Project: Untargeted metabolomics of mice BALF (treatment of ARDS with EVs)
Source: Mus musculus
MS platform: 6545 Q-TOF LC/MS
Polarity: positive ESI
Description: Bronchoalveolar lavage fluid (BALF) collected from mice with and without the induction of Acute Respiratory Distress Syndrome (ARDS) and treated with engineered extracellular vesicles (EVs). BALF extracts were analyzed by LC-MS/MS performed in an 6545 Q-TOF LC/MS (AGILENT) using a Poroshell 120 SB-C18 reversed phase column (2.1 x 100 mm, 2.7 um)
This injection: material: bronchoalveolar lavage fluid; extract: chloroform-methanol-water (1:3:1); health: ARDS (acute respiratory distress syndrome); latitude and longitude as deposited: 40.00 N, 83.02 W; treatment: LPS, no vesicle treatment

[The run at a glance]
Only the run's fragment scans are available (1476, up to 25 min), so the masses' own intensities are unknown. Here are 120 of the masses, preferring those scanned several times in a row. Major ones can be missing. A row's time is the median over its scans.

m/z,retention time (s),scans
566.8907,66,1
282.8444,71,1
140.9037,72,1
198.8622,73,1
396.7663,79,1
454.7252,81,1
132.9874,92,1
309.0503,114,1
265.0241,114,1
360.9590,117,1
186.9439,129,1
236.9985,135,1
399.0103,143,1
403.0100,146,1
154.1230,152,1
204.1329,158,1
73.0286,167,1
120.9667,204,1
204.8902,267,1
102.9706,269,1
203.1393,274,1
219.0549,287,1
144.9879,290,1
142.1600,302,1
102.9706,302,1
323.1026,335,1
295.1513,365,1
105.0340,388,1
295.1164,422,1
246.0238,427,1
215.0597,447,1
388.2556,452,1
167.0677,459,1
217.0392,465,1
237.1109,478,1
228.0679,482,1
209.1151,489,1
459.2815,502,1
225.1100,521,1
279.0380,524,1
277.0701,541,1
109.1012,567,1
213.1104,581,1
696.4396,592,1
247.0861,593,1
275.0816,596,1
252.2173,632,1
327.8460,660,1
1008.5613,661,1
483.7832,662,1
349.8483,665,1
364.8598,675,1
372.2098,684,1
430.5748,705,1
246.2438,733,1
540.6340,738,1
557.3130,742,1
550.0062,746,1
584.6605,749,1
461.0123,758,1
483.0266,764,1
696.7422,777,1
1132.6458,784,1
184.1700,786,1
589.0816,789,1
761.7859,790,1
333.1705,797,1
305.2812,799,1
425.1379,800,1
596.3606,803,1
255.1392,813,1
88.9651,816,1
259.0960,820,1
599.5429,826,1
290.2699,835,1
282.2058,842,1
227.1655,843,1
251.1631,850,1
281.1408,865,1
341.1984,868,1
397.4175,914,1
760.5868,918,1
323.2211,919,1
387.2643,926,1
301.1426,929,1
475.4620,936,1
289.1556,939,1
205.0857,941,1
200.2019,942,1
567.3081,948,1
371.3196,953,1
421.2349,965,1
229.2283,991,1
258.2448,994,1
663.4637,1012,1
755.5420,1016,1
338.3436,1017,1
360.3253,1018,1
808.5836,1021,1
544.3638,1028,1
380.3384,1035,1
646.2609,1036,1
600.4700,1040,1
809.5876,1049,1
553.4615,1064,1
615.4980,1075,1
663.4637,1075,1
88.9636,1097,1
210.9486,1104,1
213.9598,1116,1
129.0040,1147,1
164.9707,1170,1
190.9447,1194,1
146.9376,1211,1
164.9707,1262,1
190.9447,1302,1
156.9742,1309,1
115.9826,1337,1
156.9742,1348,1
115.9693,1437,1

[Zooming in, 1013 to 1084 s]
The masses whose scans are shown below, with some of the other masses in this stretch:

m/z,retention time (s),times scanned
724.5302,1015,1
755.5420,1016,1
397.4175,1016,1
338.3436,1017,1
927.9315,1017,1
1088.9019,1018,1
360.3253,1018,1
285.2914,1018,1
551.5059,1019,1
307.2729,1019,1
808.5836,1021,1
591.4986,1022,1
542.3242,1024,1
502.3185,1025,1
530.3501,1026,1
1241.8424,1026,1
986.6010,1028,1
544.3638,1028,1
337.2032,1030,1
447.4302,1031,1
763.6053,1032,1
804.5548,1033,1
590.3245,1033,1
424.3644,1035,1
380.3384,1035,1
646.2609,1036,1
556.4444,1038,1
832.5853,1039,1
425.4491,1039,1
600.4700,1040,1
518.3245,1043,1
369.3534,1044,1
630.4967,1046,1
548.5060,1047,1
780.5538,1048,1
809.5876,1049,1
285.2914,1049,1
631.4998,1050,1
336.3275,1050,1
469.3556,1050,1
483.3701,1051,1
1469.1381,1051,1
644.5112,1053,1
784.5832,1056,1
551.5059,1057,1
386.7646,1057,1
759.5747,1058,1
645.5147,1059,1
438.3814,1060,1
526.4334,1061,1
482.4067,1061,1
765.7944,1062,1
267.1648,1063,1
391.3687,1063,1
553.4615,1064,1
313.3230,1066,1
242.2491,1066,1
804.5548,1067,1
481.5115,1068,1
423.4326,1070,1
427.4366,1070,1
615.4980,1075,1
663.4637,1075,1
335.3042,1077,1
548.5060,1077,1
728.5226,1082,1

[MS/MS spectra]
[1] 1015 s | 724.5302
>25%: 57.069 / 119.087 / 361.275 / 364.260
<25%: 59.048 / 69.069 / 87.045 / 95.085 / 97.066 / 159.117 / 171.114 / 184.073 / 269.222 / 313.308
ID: Composition C41H75NO7P+; not identified further. (p = 0.99).
Peak assignments:
- 57.069 C4H9+
- 59.048 C3H7O+
- 69.069 C5H9+
- 87.045 C4H7O2+
- 95.085 C7H11+
- 97.066 C6H9O+
- 119.087 C9H11+
- 159.117 C12H15+
- 184.073 C5H15NO4P+
- 313.308 C20H41O2+
- 361.275 C23H37O3+
- 364.260 C18H39NO4P+

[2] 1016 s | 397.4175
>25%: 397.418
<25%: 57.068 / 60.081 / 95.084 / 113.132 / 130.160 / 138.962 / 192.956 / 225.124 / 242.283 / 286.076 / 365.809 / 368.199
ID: Ion C25H53N2O+, likely [M+H]+ of C25H52N2O; structure open. (p = 0.93).
Ranked candidates for C25H52N2O [M+H]+:
- CCCCCCCCCCCCCCCCNC(=O)NCCCCCCCC (in silico) (21%)
- 1,1,3-tris(2-ethylhexyl)urea, CCCCC(CC)CNC(=O)N(CC(CC)CCCC)CC(CC)CCCC (4%)
- something else (75%)
Peak assignments:
- 60.081 C3H10N+
- 113.132 C8H17+
- 130.160 C8H20N+
- 242.283 C16H36N+
- 397.418 C25H53N2O+ precursor

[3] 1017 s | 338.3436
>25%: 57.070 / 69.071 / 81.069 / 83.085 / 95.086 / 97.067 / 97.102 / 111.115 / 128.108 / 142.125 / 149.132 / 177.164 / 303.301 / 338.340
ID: A weak lead: FA 22:1 amide, C22H43NO, [M+H]+. (p = 0.56).
Peak assignments:
- 57.070 C4H9+
- 69.071 C5H9+
- 81.069 C6H9+
- 83.085 C6H11+
- 95.086 C7H11+
- 97.102 C7H13+
- 128.108 C7H14NO+
- 149.132 C11H17+
- 177.164 C13H21+
- 338.340 C22H44NO+ precursor

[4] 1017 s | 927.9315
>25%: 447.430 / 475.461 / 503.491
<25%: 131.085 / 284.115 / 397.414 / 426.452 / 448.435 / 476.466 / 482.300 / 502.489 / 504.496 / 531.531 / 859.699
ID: Ion formula probably C58H120N4NaO2+. Another ion of the same compound would help confirm this. (p = 0.62).
Peak assignments:
- 397.414 C25H53N2O+
- 531.531 C32H68N4Na+

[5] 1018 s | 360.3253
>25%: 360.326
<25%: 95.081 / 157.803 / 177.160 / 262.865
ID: Appears at about the same time as scan 3, and together they fit one molecule, C22H43NO, as [M+H]+ there and [M+Na]+ here. That would make the ion C22H43NNaO+.

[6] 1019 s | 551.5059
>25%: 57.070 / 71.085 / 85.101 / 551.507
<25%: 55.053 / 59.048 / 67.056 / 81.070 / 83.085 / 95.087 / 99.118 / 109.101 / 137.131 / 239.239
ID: Ion formula probably C35H67O4+.
Peak assignments:
- 57.070 C4H9+
- 59.048 C3H7O+
- 71.085 C5H11+
- 81.070 C6H9+
- 83.085 C6H11+
- 85.101 C6H13+
- 95.087 C7H11+
- 99.118 C7H15+
- 109.101 C8H13+
- 239.239 C16H31O+
- 551.507 C35H67O4+ precursor

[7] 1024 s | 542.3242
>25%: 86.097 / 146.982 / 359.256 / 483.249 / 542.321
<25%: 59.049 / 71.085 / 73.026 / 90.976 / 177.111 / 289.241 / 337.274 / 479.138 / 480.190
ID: Ion C26H50NNaO7P+, likely [M+Na]+ of C26H50NO7P; structure open. (p = 0.92).
Peak assignments:
- 59.049 C3H7O+
- 71.085 C5H11+
- 86.097 C5H12N+
- 146.982 C2H5NaO4P+
- 483.249 C23H41NaO7P+ loss of C3H9N
- 542.321 C26H50NNaO7P+ precursor

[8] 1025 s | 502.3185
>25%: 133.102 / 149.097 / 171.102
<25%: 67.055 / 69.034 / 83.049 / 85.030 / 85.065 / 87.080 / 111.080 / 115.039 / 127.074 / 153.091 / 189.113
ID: [M+NH4]+ of C29H40O6, probably CCCc1ccc(C2OC(C(O)CO)C3OC(c4ccc(CCC)cc4)OC(CCC)C3O2)cc1. (p = 0.79). Class: Benzene and substituted derivatives.
Ranked candidates for C29H40O6 [M+NH4]+:
- CCCc1ccc(C2OC(C(O)CO)C3OC(c4ccc(CCC)cc4)OC(CCC)C3O2)cc1 (79%)
- something else (21%)
Peak assignments:
- 67.055 C5H7+
- 83.049 C5H7O+
- 85.065 C5H9O+
- 111.080 C7H11O+
- 115.039 C5H7O3+
- 133.102 C10H13+
- 149.097 C10H13O+
- 153.091 C9H13O2+
- 171.102 C9H15O3+
- 189.113 C9H17O4+

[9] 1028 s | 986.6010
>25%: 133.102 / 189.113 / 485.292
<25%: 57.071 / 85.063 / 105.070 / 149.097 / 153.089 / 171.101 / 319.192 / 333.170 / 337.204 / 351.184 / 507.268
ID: Appears at about the same time as scan 8, and the two masses fit one molecule, C29H40O6, as [M+NH4]+ there and [2M+NH4]+ here. [2M+NH4]+ of C29H40O6, probably CCCc1ccc(C2OC(C(O)CO)C3OC(c4ccc(CCC)cc4)OC(CCC)C3O2)cc1. Another ion of the same compound would help confirm this. (p = 0.75).
Peak assignments:
- 57.071 C4H9+
- 105.070 C8H9+
- 133.102 C10H13+
- 149.097 C10H13O+
- 171.101 C9H15O3+
- 189.113 C9H17O4+
- 319.192 C19H27O4+
- 485.292 C29H41O6+
- 507.268 C38H35O+

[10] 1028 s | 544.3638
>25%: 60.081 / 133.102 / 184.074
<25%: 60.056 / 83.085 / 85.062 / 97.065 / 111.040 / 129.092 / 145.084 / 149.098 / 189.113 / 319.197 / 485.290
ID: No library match. No confident formula.

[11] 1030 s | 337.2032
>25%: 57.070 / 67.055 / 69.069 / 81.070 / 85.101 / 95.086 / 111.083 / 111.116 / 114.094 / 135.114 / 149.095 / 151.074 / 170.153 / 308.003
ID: Ion C19H29O5+, likely [M+H]+ of C19H28O5; structure open. A better scan would help confirm this. (p = 0.77).
Peak assignments:
- 57.070 C4H9+
- 67.055 C5H7+
- 69.069 C5H9+
- 81.070 C6H9+
- 85.101 C6H13+
- 95.086 C7H11+
- 111.116 C8H15+
- 151.074 C9H11O2+

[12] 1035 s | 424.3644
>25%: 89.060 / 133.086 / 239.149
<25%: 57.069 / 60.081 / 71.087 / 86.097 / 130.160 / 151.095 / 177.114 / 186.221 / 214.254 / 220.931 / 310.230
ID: Composition C22H50NO6+; not identified further. (p = 0.98).
Peak assignments:
- 57.069 C4H9+
- 71.087 C5H11+
- 186.221 C12H28N+
- 214.254 C14H32N+
- 239.149 C10H23O6+

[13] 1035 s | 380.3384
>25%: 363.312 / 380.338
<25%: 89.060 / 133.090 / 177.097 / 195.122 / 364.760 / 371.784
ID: Tentatively 3,6,9,12-Tetraoxatetracosan-1-ol, CCCCCCCCCCCCOCCOCCOCCOCCO or a related isomer (C20H42O5, [M+NH4]+). (p = 0.70).
Peak assignments:
- 195.122 C8H19O5+
- 363.312 C20H43O5+ loss of NH3
- 380.338 C20H46NO5+ precursor

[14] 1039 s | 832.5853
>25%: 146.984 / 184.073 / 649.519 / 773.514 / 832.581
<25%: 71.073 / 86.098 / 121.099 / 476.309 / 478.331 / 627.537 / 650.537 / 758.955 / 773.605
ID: Ion C46H84NNaO8P+, likely [M+Na]+ of C46H84NO8P; structure open. (p = 0.93).
Peak assignments:
- 86.098 C5H12N+
- 146.984 C4H4O4P+
- 476.309 C22H48NNaO6P+
- 773.514 C43H75NaO8P+ loss of C3H9N
- 832.581 C46H84NNaO8P+ precursor

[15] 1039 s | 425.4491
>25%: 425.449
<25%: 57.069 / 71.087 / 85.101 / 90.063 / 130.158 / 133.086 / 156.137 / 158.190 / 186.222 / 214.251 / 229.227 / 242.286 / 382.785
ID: Composition C27H57N2O+; not identified further. (p = 1.00).
Peak assignments:
- 57.069 C4H9+
- 85.101 C6H13+
- 130.158 C8H20N+
- 158.190 C10H24N+
- 186.222 C12H28N+
- 229.227 C13H29N2O+
- 242.286 C16H36N+
- 425.449 C27H57N2O+ precursor

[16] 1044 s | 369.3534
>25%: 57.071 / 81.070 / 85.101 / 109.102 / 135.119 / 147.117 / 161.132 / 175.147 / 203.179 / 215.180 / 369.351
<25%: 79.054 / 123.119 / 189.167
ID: Composition C27H45+; not identified further. (p = 0.94).
Peak assignments:
- 79.054 C6H7+
- 81.070 C6H9+
- 85.101 C6H13+
- 109.102 C8H13+
- 147.117 C11H15+
- 161.132 C12H17+
- 175.147 C13H19+
- 203.179 C15H23+
- 215.180 C16H23+
- 369.351 C27H45+ precursor

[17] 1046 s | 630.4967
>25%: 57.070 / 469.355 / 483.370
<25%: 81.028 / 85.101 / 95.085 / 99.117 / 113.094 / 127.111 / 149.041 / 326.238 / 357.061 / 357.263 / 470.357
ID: Ion C35H68NO8+, likely [M+NH4]+ of C35H64O8; structure open. (p = 0.95).
Ranked candidates for C35H64O8 [M+NH4]+:
- CCCCC(CC)C(=O)OCC(COC(=O)C(CC)CCC)(COC(=O)C(CC)CCC)COC(=O)C(CC)CCCC (in silico) (9%)
- [2,2-bis(heptanoyloxymethyl)-3-octanoyloxypropyl] octanoate, CCCCCCCC(=O)OCC(COC(=O)CCCCCC)(COC(=O)CCCCCC)COC(=O)CCCCCCC (8%)
- something else (83%)
Peak assignments:
- 57.070 C4H9+
- 85.101 C6H13+
- 95.085 C7H11+
- 99.117 C7H15+
- 357.263 C20H37O5+
- 469.355 C27H49O6+
- 483.370 C28H51O6+

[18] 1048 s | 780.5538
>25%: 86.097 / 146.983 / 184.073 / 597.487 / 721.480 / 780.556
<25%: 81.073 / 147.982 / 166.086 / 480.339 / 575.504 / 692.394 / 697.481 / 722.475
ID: Ion C42H80NNaO8P+, likely [M+Na]+ of C42H80NO8P; structure open. (p = 0.95).
Peak assignments:
- 86.097 C5H12N+
- 146.983 C2H5NaO4P+
- 166.086 C9H12NO2+
- 721.480 C39H71NaO8P+ loss of C3H9N
- 722.475 C38H70NNaO8P+ loss of C4H10
- 780.556 C42H80NNaO8P+ precursor

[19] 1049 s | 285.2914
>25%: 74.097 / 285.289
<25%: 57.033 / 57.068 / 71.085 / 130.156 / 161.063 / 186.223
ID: Ion C17H37N2O+, likely [M+H]+ of C17H36N2O; structure open. (p = 0.98). Class: Organic carbonic acids and derivatives.
Ranked candidates for C17H36N2O [M+H]+:
- 1-butyl-3-dodecylurea, CCCCCCCCCCCCNC(=O)NCCCC (19%)
- something else (81%)
Peak assignments:
- 57.033 C3H5O+
- 71.085 C5H11+
- 74.097 C4H12N+
- 186.223 C12H28N+ loss of C5H9NO
- 285.289 C17H37N2O+ precursor

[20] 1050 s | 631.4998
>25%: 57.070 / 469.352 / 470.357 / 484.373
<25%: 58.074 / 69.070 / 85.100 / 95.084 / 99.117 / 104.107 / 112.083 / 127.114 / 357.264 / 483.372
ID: Ion C35H68NO8+, likely [M+NH4]+ of C35H64O8; structure open. What was isolated is the M+1 isotope of that ion. (p = 0.89)

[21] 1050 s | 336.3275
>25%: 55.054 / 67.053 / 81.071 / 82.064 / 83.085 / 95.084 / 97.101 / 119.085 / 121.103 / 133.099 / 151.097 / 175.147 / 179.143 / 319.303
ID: A weak lead: FA 22:2 amide, C22H41NO, [M+H]+.

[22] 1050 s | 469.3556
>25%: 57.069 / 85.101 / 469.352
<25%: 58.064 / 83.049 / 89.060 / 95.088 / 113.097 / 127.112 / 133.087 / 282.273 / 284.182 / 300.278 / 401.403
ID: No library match. No confident formula.

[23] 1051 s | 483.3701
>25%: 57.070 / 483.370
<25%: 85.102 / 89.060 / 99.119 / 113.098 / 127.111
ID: Composition C28H51O6+; not identified further. May be an in-source fragment. (p = 0.96).
Peak assignments:
- 57.070 C4H9+
- 85.102 C6H13+
- 127.111 C8H15O+
- 483.370 C28H51O6+ precursor

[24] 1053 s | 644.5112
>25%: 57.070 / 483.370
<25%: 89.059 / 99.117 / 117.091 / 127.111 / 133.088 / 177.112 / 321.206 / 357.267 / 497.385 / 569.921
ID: Ion C36H70NO8+, likely [M+NH4]+ of C36H66O8; structure open. (p = 0.96).
Ranked candidates for C36H66O8 [M+NH4]+:
- 2,3,4-tris(2-ethylhexanoyloxy)butyl 2-ethylhexanoate, CCCCC(CC)C(=O)OCC(OC(=O)C(CC)CCCC)C(COC(=O)C(CC)CCCC)OC(=O)C(CC)CCCC (19%)
- CCCCC(CC)C(=O)OCC(COC(=O)C(CC)CCC)(COC(=O)C(CC)CCCC)COC(=O)C(CC)CCCC (in silico) (16%)
- something else (65%)
Peak assignments:
- 57.070 C4H9+
- 99.117 C7H15+
- 127.111 C8H15O+
- 483.370 C28H51O6+
- 497.385 C29H53O6+

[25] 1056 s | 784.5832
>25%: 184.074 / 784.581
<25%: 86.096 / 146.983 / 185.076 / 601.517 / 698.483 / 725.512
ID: [M+H]+ of PC 36:3, C44H82NO8P. (p = 0.95).
Peak assignments:
- 86.096 C5H12N+
- 184.074 C5H15NO4P+
- 601.517 C39H69O4+
- 725.512 C41H74O8P+ loss of C3H9N
- 784.581 C44H83NO8P+ precursor

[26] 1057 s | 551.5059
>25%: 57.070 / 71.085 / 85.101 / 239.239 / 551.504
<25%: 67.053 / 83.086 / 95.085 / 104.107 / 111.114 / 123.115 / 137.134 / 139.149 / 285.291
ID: Composition C35H67O4+; not identified further. (p = 0.97).
Peak assignments:
- 57.070 C4H9+
- 71.085 C5H11+
- 83.086 C6H11+
- 85.101 C6H13+
- 95.085 C7H11+
- 139.149 C10H19+
- 239.239 C16H31O+
- 551.504 C35H67O4+ precursor

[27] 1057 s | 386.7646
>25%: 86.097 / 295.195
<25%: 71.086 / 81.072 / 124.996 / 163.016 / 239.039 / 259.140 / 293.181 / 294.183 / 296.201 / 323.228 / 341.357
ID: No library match. No confident formula.

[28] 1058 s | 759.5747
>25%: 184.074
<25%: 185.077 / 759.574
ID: Likely the lipid PC 34:2 (C42H80NO8P, [M+H]+). What was isolated is the M+1 isotope of that ion. (p = 0.89)

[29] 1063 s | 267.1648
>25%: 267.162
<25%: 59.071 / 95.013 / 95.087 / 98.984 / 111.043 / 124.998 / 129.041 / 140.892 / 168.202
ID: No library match. No confident formula.

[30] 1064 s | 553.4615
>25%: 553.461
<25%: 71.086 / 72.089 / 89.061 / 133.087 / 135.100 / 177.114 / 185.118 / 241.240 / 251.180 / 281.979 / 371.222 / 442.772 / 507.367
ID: Composition C35H62NaO3+; not identified further. Another ion of the same compound would help confirm this.

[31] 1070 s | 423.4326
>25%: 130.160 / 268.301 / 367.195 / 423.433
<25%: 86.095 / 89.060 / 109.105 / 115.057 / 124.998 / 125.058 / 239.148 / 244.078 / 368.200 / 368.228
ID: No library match. No confident formula.

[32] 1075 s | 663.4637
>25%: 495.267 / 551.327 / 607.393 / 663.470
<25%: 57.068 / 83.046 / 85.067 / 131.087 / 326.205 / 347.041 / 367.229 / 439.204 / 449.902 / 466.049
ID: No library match. No confident formula.

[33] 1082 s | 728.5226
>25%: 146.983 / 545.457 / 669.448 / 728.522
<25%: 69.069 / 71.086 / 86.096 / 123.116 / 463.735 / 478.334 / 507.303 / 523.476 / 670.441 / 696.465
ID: Ion C38H76NNaO8P+, likely [M+Na]+ of C38H76NO8P; structure open. (p = 0.71).
Peak assignments:
- 69.069 C5H9+
- 71.086 C5H11+
- 86.096 C5H12N+
- 123.116 C9H15+
- 146.983 C2H5NaO4P+
- 507.303 C23H49NaO8P+
- 669.448 C35H67NaO8P+ loss of C3H9N
- 670.441 C34H66NNaO8P+ loss of C4H10
- 728.522 C38H76NNaO8P+ precursor

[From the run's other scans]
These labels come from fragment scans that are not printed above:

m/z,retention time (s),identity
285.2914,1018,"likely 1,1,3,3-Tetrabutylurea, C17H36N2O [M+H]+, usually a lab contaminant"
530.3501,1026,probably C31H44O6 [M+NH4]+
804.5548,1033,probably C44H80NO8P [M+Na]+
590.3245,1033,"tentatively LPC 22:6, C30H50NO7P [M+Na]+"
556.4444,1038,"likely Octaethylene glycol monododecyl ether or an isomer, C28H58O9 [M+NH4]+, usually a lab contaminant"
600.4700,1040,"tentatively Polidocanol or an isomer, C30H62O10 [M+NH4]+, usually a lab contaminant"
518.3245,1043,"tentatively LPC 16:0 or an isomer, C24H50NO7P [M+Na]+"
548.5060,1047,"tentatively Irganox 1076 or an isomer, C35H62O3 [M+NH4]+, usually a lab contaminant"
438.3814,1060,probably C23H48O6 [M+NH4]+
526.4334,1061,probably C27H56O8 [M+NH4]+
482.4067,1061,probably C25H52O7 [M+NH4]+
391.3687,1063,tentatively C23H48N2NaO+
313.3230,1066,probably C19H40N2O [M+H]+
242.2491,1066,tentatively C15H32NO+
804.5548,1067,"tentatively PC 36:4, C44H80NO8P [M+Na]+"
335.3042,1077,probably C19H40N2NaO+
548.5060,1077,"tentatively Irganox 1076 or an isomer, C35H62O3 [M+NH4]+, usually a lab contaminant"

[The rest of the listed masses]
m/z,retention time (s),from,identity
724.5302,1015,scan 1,C41H75NO7P+
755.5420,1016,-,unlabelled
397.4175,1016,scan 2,probably C25H52N2O [M+H]+
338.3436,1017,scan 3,"tentatively FA 22:1 amide, C22H43NO [M+H]+, usually a lab contaminant"
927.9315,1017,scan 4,tentatively C58H120N4NaO2+
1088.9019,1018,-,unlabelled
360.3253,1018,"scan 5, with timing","probably [M+Na]+ of the molecule that gives 338.3436 (tentatively FA 22:1 amide), usually a lab contaminant"
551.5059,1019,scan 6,tentatively C35H67O4+
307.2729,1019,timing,"probably [M+Na]+ of the molecule that gives 285.2914 (likely 1,1,3,3-Tetrabutylurea), usually a lab contaminant"
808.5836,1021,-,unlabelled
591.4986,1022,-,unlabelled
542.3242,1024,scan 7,probably C26H50NO7P [M+Na]+
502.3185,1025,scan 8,"likely CCCc1ccc(C2OC(C(O)CO)C3OC(c4ccc(CCC)cc4)OC(CCC)C3O2)cc1, C29H40O6 [M+NH4]+"
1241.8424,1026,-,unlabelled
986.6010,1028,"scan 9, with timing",probably [2M+NH4]+ of the molecule that gives 502.3185 (C29H40O6)
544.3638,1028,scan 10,unlabelled
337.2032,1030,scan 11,probably C19H28O5 [M+H]+
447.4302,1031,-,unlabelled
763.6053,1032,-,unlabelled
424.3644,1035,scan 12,C22H50NO6+
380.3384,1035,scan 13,"tentatively 3,6,9,12-Tetraoxatetracosan-1-ol or an isomer, C20H42O5 [M+NH4]+, usually a lab contaminant"
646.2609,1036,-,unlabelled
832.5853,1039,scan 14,probably C46H84NO8P [M+Na]+
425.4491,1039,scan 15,C27H57N2O+
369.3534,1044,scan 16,C27H45+
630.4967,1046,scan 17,probably C35H64O8 [M+NH4]+
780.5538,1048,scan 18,probably C42H80NO8P [M+Na]+
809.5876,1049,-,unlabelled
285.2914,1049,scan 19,probably C17H36N2O [M+H]+
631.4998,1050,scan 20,perhaps an isotope peak of C35H68NO8+
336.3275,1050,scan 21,"tentatively FA 22:2 amide, C22H41NO [M+H]+, usually a lab contaminant"
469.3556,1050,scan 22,unlabelled
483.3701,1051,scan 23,probably C28H51O6+
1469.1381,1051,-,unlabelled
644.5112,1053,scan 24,probably C36H66O8 [M+NH4]+
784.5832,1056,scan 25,"PC 36:3, C44H82NO8P [M+H]+"
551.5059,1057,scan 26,C35H67O4+
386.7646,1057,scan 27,unlabelled
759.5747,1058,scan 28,perhaps an isotope peak of C42H81NO8P+
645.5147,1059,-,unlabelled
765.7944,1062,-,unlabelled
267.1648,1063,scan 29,unlabelled
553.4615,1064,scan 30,probably C35H62NaO3+
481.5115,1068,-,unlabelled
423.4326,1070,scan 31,unlabelled
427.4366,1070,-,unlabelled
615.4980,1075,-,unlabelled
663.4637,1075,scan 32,unlabelled
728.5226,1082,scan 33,probably C38H76NO8P [M+Na]+

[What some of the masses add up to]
- At 1017 s, 2 masses probably come from one molecule, tentatively FA 22:1 amide (C22H43NO), usually a lab contaminant: 338.3436 [M+H]+ and 360.3253 [M+Na]+.
- At 1018 s, 2 masses probably come from one molecule, likely 1,1,3,3-Tetrabutylurea (C17H36N2O), usually a lab contaminant: 285.2914 [M+H]+ and 307.2729 [M+Na]+.
- At 1025 s, 2 masses probably come from one molecule, likely CCCc1ccc(C2OC(C(O)CO)C3OC(c4ccc(CCC)cc4)OC(CCC)C3O2)cc1 (C29H40O6): 502.3185 [M+NH4]+ and 986.6010 [2M+NH4]+.